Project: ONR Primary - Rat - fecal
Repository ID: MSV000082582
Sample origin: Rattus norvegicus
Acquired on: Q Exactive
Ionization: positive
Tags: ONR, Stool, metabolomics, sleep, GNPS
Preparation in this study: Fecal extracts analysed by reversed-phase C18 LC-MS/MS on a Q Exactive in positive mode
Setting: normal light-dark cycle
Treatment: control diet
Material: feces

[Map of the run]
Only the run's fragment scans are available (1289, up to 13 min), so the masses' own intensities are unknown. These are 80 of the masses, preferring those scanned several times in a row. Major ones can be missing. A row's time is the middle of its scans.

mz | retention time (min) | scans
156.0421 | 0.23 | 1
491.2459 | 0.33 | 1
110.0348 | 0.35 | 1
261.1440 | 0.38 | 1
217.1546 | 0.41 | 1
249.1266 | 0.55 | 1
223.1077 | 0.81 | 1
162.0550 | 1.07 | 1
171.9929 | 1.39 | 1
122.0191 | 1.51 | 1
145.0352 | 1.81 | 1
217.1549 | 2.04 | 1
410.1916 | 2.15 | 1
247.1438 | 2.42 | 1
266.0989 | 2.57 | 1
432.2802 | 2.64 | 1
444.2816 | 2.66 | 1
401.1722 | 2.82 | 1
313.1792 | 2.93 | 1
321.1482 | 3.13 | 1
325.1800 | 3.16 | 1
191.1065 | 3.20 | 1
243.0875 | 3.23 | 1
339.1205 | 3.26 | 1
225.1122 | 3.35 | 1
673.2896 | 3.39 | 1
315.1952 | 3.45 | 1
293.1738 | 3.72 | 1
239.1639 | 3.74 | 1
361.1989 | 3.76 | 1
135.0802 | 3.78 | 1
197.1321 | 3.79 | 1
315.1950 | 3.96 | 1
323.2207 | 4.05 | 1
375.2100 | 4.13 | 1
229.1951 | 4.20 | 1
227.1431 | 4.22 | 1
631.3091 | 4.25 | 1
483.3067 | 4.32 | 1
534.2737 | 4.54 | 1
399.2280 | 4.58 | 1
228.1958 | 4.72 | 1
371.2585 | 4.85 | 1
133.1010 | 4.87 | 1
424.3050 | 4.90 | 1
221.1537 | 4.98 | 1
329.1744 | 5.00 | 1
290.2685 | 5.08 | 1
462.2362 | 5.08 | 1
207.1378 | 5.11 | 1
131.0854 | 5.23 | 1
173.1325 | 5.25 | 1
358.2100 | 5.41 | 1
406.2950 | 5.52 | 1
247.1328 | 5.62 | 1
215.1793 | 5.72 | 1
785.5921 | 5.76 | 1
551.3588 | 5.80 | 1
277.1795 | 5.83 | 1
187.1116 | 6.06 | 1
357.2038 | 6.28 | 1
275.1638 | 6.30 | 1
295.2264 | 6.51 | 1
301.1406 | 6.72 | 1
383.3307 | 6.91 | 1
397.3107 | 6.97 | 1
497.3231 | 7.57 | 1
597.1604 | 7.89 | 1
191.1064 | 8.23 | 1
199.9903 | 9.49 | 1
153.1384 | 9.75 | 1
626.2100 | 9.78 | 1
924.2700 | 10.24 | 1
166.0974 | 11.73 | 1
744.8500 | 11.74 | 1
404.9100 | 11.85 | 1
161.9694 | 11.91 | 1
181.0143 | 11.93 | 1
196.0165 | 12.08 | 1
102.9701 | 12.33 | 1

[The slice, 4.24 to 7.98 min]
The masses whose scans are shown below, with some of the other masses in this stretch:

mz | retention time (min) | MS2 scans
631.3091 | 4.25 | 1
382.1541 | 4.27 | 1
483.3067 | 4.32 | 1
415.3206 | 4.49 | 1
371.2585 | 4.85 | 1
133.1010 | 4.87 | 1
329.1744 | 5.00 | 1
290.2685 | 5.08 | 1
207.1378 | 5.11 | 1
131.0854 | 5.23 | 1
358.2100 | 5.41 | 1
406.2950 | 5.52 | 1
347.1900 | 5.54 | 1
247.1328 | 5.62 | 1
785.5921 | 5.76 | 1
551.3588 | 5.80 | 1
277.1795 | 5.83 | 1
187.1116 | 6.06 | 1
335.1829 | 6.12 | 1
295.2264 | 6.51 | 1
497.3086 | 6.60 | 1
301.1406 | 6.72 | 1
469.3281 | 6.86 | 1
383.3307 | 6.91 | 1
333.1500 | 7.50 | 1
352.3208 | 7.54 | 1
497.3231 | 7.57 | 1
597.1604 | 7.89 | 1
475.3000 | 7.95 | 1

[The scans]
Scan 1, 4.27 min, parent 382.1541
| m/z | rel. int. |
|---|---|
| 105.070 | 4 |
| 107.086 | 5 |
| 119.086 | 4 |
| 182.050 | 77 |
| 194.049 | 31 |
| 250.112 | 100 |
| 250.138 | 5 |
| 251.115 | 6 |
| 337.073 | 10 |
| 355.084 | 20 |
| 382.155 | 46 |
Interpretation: [M+H]+ of C16H23N5O4S, probably CSc1nc(NCC=C(C)C)c2ncn(C3OC(CO)C(O)C3O)c2n1.
Annotated peaks: 382.155 = C16H24N5O4S+ (precursor); 250.138 = C13H20N3S+; 250.112 = C11H16N5S+; 194.049 = C7H8N5S+; 182.050 = C6H8N5S+; 119.086 = C9H11+; 107.086 = C8H11+; 105.070 = C8H9+
Ranked candidates for C16H23N5O4S [M+H]+: CSc1nc(NCC=C(C)C)c2ncn(C3OC(CO)C(O)C3O)c2n1: 0.73; something else: 0.27

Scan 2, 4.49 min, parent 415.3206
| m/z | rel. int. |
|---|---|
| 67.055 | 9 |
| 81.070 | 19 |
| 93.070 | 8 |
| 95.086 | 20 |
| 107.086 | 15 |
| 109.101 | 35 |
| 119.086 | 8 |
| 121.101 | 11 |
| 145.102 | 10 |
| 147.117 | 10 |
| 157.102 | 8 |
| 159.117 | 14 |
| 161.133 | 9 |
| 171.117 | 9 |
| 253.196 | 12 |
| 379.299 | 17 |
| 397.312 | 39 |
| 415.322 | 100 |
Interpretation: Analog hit: 3a,4b,7a-trihydroxy-5b-cholanoic acid | CC(CCC(=O)O)C1CCC2C3C(O)CC4C(O)C(O)CCC4(C)C3CCC12C | [M+H-2H2O]+ | delta +42.0470 | +C3H6. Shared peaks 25, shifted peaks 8. Ion formula C27H43O3+. The formula is firmer than the structure.
Annotated peaks: 415.322 = C27H43O3+ (precursor); 397.312 = C27H41O2+ (H2O lost); 379.299 = C27H39O+ (2 H2O lost); 253.196 = C19H25+; 171.117 = C13H15+; 161.133 = C12H17+; 159.117 = C12H15+; 157.102 = C12H13+; 147.117 = C11H15+; 145.102 = C11H13+; 121.101 = C9H13+; 119.086 = C9H11+; 109.101 = C8H13+; 107.086 = C8H11+; 95.086 = C7H11+

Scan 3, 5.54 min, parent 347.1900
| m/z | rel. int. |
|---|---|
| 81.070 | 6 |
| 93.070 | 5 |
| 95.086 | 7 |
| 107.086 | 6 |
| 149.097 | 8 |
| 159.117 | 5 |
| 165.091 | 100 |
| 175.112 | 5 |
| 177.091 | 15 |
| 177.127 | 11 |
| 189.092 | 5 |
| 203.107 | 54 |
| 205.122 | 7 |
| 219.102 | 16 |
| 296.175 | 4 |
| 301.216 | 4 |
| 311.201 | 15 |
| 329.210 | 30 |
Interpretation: Low-mass fragments fit 159.117 C12H15+, 149.097 C10H13O+, 107.086 C8H11+, 95.086 C7H11+, 81.070 C6H9+. No formula scored well. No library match.

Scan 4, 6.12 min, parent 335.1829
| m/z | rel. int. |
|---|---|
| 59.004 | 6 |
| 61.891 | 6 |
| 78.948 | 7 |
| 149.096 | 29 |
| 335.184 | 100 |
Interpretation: Tentative composition C17H28NaO5+. This ion alone may not settle the call.
Annotated peaks: 335.184 = C17H28NaO5+ (precursor); 149.096 = C10H13O+

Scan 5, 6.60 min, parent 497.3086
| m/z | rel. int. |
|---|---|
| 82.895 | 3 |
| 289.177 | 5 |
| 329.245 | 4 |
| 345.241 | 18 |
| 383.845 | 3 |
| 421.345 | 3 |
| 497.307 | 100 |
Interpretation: Ranked ion formulas (unconfirmed): C25H46NaO8+, score 0.15. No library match.

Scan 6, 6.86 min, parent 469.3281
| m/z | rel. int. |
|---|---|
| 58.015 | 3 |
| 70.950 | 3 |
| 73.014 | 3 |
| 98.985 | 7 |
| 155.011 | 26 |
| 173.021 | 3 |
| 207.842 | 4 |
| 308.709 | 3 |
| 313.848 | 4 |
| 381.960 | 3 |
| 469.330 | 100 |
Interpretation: The ion is C28H46NaO4+. This ion alone may not settle the call.
Annotated peaks: 469.330 = C28H46NaO4+ (precursor); 173.021 = C8H6NaO3+

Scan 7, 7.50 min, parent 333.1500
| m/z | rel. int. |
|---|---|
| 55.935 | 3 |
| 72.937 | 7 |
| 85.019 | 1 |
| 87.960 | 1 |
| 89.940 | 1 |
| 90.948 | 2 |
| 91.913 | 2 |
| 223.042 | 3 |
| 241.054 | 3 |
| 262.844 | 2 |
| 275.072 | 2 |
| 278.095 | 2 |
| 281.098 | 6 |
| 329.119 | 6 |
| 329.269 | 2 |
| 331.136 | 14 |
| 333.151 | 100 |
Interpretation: Likely iron adduct ion: FeC18H29O2+.

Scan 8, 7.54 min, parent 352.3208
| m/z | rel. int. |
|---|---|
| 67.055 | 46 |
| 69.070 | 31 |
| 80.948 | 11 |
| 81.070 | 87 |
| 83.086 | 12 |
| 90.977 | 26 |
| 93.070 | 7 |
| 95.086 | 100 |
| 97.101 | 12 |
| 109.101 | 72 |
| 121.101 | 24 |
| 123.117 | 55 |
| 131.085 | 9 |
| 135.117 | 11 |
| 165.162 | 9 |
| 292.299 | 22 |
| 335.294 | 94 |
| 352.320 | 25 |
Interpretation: The ion is C22H42NO2+.
Annotated peaks: 352.320 = C22H42NO2+ (precursor); 335.294 = C22H39O2+ (NH3 lost); 292.299 = C20H38N+ (C2H4O2 lost); 135.117 = C10H15+; 131.085 = C10H11+; 123.117 = C9H15+; 121.101 = C9H13+; 109.101 = C8H13+; 97.101 = C7H13+; 95.086 = C7H11+; 93.070 = C7H9+; 83.086 = C6H11+; 81.070 = C6H9+; 69.070 = C5H9+; 67.055 = C5H7+

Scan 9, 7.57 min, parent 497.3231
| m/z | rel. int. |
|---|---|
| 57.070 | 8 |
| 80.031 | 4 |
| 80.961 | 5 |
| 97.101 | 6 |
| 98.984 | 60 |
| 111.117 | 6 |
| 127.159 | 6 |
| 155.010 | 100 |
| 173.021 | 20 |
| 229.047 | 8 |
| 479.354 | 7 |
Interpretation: Lipid LPG O-18:1 (C24H49O8P, [M+H]+); chains and positions are not fixed.
Annotated peaks: 229.047 = C6H14O7P+; 173.021 = C3H10O6P+; 155.010 = C3H8O5P+; 111.117 = C8H15+; 98.984 = H4O4P+; 97.101 = C7H13+; 57.070 = C4H9+

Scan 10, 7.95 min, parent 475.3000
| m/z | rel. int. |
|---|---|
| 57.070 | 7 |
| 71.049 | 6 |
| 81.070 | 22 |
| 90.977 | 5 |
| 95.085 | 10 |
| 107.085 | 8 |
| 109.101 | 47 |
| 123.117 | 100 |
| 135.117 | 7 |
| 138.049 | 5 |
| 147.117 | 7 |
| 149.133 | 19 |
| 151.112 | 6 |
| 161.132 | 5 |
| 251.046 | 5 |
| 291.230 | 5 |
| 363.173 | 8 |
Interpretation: Ranked ion formulas (unconfirmed): C35H39O+, score 0.58. Assuming C35H39O+: fragment formulas: 363.173 C27H23O+, 161.132 C12H17+, 151.112 C10H15O+, 149.133 C11H17+, 147.117 C11H15+, 135.117 C10H15+, 123.117 C9H15+, 109.101 C8H13+, 107.085 C8H11+, 95.085 C7H11+, 81.070 C6H9+, 71.049 C4H7O+, 57.070 C4H9+. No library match.

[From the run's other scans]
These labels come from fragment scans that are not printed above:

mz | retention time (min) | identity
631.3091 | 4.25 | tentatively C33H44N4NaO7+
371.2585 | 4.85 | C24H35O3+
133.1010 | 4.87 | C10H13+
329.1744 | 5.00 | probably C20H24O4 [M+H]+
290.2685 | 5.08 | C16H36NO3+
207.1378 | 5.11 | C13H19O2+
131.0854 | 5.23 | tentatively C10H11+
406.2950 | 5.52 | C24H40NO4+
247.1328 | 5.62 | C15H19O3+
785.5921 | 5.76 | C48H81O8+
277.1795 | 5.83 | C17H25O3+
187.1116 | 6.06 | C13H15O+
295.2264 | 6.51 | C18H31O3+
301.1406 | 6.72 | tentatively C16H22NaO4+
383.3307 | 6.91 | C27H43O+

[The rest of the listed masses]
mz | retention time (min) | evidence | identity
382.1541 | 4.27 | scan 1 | likely CSc1nc(NCC=C(C)C)c2ncn(C3OC(CO)C(O)C3O)c2n1, C16H23N5O4S [M+H]+
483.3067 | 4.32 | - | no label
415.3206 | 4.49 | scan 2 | C27H43O3+
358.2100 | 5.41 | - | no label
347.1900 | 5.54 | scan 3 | no label
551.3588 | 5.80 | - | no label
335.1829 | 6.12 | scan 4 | tentatively C17H28NaO5+
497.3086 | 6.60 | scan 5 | no label
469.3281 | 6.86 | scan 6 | probably C28H46NaO4+
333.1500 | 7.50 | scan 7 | probably an iron adduct ion
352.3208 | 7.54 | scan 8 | C22H42NO2+
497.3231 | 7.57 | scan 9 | LPG O-18:1, C24H49O8P [M+H]+
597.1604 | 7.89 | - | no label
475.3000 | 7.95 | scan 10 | no label